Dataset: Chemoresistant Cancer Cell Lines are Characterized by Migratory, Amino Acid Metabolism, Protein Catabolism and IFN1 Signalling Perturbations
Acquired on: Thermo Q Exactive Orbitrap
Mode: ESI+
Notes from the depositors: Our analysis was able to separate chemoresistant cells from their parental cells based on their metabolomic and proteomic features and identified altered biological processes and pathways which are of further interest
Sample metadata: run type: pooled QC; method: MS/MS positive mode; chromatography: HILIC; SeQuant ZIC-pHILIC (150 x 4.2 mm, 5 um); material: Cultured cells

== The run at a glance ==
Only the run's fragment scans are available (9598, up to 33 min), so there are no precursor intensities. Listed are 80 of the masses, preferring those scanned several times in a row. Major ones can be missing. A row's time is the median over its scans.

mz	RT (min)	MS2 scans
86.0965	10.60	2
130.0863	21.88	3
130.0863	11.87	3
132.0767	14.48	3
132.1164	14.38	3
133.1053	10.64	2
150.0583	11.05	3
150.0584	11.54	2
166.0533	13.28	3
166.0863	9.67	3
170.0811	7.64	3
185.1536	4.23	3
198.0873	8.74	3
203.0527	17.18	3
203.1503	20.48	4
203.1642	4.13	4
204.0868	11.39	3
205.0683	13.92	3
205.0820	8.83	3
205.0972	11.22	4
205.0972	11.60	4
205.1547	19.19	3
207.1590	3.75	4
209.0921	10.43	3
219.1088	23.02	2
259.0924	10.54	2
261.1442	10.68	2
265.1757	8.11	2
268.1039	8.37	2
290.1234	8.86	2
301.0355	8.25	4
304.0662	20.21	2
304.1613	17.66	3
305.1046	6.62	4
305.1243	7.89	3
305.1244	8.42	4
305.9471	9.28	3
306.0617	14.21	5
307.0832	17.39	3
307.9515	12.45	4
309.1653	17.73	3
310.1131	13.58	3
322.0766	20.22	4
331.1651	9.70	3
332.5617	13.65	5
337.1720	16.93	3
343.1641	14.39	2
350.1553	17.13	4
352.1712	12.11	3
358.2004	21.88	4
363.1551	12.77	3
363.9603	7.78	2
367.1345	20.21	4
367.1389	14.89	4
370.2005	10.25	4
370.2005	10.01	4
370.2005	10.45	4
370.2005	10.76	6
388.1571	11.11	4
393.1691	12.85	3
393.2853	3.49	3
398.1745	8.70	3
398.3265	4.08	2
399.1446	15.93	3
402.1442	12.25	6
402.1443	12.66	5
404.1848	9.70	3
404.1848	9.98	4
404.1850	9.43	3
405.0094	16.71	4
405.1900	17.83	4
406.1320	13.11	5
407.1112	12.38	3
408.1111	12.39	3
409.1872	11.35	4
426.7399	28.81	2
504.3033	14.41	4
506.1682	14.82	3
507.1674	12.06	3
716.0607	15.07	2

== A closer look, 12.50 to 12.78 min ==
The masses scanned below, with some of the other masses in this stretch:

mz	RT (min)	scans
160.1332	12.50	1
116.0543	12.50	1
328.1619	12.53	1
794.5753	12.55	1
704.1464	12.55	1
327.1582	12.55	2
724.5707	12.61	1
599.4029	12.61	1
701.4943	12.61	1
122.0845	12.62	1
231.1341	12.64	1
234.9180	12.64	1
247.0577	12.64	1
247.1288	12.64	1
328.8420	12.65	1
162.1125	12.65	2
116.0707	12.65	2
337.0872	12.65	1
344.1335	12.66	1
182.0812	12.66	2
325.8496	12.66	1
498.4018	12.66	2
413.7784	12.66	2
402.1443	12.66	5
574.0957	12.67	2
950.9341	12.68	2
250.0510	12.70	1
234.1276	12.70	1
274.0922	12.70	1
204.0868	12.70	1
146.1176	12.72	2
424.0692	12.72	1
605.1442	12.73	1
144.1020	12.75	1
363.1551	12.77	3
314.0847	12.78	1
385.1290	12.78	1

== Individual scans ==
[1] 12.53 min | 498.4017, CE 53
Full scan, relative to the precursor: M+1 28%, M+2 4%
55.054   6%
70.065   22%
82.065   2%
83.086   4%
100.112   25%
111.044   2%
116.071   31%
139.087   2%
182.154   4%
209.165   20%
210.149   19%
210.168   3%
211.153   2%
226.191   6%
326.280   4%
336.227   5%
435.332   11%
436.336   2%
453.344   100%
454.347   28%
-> Mass differences fit C2H7N to 453.344. Small ions: 116.071 C5H10NO2+, 100.112 C6H14N+, 70.065 C4H8N+, 55.054 C4H7+. Often a marker: 70.065 (proline immonium); isomers are possible.

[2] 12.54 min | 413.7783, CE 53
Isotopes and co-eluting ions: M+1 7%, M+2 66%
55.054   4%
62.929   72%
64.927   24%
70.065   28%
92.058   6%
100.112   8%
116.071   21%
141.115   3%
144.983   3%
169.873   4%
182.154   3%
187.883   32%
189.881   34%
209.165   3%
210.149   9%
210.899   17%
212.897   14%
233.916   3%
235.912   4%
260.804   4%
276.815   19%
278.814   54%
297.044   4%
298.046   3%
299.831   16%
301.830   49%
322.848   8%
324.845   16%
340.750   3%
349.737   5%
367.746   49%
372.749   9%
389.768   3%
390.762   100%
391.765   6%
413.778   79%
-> Likely inorganic or metal-containing ion. Estimated probability 0.80.

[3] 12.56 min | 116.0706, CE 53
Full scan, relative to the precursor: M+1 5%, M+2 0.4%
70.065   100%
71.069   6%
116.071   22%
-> C5H10NO2+; most likely C5H9NO2 as [M+H]+. No structure assigned. Estimated probability 0.72. Class: Carboxylic acids and derivatives.
Candidates for C5H9NO2 [M+H]+, with the chance of each: Proline, O=C(O)C1CCCN1: 0.32; 2-amino-3-methylbut-3-enoic acid, C=C(C)C(N)C(=O)O: 0.05; Allylglycine, C=CCC(N)C(=O)O: 0.03; other: 0.60
Peak formulas, by exact mass: m/z 116.071 precursor; m/z 70.065 C4H8N+ loss of CH2O2

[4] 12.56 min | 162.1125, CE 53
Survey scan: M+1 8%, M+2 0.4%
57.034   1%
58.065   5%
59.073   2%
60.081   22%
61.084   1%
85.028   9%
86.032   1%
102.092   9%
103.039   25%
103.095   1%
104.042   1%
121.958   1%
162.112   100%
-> The ion is C7H16NO3+. Estimated probability 1.00. Class: Organonitrogen compounds.
Peak formulas, by exact mass: m/z 162.112 precursor; m/z 103.039 C4H7O3+ loss of C3H9N; m/z 102.092 C5H12NO+ loss of C2H4O2; m/z 85.028 C4H5O2+; m/z 60.081 C3H10N+ loss of C4H6O3; m/z 58.065 C3H8N+ loss of C4H8O3; m/z 57.034 C3H5O+ loss of C4H11NO2

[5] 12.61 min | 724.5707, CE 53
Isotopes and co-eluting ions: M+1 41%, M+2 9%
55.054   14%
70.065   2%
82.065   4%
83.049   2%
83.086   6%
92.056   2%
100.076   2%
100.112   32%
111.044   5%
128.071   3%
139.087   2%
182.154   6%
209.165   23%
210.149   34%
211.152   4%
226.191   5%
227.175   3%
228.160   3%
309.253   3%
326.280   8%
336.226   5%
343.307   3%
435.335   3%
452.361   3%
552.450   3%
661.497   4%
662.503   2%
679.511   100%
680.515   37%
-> Small ions: 100.112 C6H14N+, 83.086 C6H11+, 55.054 C4H7+.

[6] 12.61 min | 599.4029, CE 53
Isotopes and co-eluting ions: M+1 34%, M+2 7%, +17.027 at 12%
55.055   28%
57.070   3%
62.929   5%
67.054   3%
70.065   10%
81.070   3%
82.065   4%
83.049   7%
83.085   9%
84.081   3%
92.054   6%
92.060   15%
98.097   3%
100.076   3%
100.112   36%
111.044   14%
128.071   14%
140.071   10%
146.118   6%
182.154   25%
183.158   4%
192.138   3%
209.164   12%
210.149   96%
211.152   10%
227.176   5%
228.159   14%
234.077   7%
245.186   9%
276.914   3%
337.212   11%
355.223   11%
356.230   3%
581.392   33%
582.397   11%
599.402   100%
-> Tentative formulas, best first: C33H56N2NaO6+, score 0.13. Mass differences fit H2O to 581.392. Small ions: 146.118 C7H16NO2+, 140.071 C7H10NO2+, 128.071 C6H10NO2+, 111.044 C6H7O2+, 100.112 C6H14N+, 83.085 C6H11+, 83.049 C5H7O+, 70.065 C4H8N+, 55.055 C4H7+.

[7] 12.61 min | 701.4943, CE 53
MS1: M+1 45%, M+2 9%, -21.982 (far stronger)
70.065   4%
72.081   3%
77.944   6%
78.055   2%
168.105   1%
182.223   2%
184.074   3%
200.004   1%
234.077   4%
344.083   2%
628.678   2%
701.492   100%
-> Small ions: 78.055 C2H8NO2+, 72.081 C4H10N+, 70.065 C4H8N+. Often a marker: 70.065 (proline immonium); isomers are possible.

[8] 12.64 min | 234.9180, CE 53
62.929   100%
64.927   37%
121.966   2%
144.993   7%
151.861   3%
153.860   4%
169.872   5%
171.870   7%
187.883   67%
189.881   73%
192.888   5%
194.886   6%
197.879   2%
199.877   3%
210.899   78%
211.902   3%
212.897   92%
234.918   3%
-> Likely inorganic or metal-containing ion. Estimated probability 0.80. The spectrum may be mixed.

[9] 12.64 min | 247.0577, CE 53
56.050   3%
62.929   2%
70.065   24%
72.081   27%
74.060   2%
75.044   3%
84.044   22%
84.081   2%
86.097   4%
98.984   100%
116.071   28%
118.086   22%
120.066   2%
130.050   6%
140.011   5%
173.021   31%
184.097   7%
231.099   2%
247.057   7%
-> Small ions: 130.050 C5H8NO3+, 118.086 C5H12NO2+, 116.071 C5H10NO2+, 84.044 C4H6NO+, 72.081 C4H10N+, 70.065 C4H8N+. Often a marker: 84.044 (glutamate or glutamine fragment), 70.065 (proline immonium); isomers are possible. The spectrum may be mixed.

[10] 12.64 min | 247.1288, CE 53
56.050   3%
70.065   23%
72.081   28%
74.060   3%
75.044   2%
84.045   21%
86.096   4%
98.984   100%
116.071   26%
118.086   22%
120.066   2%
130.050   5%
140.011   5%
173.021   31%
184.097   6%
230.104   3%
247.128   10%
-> C10H19N2O5+; most likely C10H18N2O5 as [M+H]+. No structure assigned. The spectrum may be mixed.

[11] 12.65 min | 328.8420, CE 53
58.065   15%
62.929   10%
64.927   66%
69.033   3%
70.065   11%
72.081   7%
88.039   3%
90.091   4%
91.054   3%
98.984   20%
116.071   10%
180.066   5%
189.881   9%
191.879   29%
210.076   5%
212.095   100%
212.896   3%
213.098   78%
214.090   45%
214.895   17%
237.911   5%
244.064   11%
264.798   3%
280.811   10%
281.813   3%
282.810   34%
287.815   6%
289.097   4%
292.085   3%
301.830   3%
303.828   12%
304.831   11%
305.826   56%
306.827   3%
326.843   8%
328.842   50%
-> Small ions: 116.071 C5H10NO2+, 72.081 C4H10N+, 70.065 C4H8N+, 58.065 C3H8N+. The spectrum may be mixed.

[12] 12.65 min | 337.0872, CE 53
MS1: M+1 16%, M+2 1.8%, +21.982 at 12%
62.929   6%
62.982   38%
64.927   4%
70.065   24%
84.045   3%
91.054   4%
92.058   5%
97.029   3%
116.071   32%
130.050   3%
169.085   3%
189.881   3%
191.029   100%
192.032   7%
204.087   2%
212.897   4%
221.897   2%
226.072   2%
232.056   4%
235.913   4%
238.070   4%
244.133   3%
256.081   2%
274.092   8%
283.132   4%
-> Mass differences fit C6H10O4 to 191.029. Small ions: 116.071 C5H10NO2+, 70.065 C4H8N+. Often a marker: 70.065 (proline immonium); isomers are possible.

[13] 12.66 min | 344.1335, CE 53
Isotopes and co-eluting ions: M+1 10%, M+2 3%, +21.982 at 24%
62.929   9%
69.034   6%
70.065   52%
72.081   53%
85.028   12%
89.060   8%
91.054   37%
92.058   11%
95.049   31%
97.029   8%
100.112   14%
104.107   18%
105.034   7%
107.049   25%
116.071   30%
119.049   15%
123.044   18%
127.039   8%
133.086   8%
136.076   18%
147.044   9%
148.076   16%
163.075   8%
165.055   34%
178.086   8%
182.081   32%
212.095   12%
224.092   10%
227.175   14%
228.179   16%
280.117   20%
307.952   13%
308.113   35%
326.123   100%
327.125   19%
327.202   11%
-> Tentative composition C15H22NO8+. Estimated probability 0.56.
Peak formulas, by exact mass: m/z 326.123 C15H20NO7+ loss of H2O; m/z 308.113 C15H18NO6+ loss of 2 H2O; m/z 280.117 C14H18NO5+ loss of CH2O2 + H2O; m/z 224.092 C11H14NO4+ loss of C4H8O4; m/z 182.081 C9H12NO3+ loss of C6H10O5; m/z 178.086 C10H12NO2+ loss of C5H10O6; m/z 165.055 C9H9O3+ loss of C6H13NO5; m/z 163.075 C10H11O2+ loss of C5H11NO6; m/z 148.076 C9H10NO+ loss of C6H12O7; m/z 147.044 C9H7O2+ loss of C6H15NO6; m/z 136.076 C8H10NO+; m/z 133.086 C6H13O3+; m/z 127.039 C6H7O3+; m/z 123.044 C7H7O2+; m/z 119.049 C8H7O+; m/z 116.071 C5H10NO2+; m/z 107.049 C7H7O+; m/z 105.034 C7H5O+; m/z 104.107 C5H14NO+; m/z 100.112 C6H14N+; m/z 97.029 C5H5O2+; m/z 95.049 C6H7O+; m/z 91.054 C7H7+; m/z 89.060 C4H9O2+; m/z 85.028 C4H5O2+; m/z 72.081 C4H10N+; m/z 70.065 C4H8N+; m/z 69.034 C4H5O+

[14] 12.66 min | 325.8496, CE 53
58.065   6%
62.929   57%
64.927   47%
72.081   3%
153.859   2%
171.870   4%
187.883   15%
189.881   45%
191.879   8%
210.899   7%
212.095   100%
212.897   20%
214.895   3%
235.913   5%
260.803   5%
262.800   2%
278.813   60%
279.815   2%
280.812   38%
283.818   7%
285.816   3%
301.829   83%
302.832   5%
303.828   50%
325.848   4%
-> Likely inorganic or metal-containing ion. Estimated probability 0.80.

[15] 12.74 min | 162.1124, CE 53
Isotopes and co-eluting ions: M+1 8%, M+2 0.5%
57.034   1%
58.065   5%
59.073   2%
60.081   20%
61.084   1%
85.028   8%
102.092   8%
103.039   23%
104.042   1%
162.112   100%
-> The ion is C7H16NO3+. Estimated probability 1.00. Class: Organonitrogen compounds.
Peak formulas, by exact mass: m/z 162.112 precursor; m/z 103.039 C4H7O3+ loss of C3H9N; m/z 102.092 C5H12NO+ loss of C2H4O2; m/z 85.028 C4H5O2+; m/z 60.081 C3H10N+ loss of C4H6O3; m/z 58.065 C3H8N+ loss of C4H8O3; m/z 57.034 C3H5O+ loss of C4H11NO2

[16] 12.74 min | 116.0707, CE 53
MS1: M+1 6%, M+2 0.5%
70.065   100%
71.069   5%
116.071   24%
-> Best structure, with high confidence: Proline, O=C(O)C1CCCN1 (C5H9NO2, [M+H]+). Estimated probability 0.92. Class: Carboxylic acids and derivatives.
Candidates for C5H9NO2 [M+H]+, with the chance of each: Proline, O=C(O)C1CCCN1: 0.92; other: 0.08
Peak formulas, by exact mass: m/z 116.071 precursor; m/z 70.065 C4H8N+ pyrrolinium (proline/pyrrolidine immonium)

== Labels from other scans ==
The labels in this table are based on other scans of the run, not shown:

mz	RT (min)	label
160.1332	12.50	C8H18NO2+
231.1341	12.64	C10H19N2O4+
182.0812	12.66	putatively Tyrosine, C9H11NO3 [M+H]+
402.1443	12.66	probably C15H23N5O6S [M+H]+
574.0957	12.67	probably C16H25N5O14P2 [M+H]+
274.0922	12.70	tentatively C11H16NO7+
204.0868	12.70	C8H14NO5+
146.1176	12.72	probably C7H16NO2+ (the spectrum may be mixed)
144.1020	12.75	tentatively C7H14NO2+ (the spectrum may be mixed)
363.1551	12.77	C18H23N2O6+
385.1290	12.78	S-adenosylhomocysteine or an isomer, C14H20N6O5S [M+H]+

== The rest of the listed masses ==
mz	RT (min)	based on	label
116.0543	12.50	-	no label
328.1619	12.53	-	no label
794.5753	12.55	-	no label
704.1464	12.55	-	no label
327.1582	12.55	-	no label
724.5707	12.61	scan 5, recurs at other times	no label (perhaps background, or a peak's tail)
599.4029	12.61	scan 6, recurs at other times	no label (perhaps background, or a peak's tail)
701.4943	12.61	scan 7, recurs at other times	no label (perhaps background, or a peak's tail)
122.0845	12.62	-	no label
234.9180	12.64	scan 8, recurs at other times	probably an inorganic or metal-containing ion (perhaps background, or a peak's tail)
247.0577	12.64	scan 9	no label
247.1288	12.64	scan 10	probably C10H18N2O5 [M+H]+ (the spectrum may be mixed)
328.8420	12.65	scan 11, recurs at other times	no label (perhaps background, or a peak's tail)
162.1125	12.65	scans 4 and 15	C7H16NO3+
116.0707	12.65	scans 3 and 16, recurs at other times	Proline, C5H9NO2 [M+H]+ (perhaps background, or a peak's tail)
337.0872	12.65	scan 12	no label
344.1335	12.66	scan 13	tentatively C15H22NO8+
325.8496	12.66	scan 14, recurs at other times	probably an inorganic or metal-containing ion (perhaps background, or a peak's tail)
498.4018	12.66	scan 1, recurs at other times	no label (perhaps background, or a peak's tail)
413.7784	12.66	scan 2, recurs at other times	probably an inorganic or metal-containing ion (perhaps background, or a peak's tail)
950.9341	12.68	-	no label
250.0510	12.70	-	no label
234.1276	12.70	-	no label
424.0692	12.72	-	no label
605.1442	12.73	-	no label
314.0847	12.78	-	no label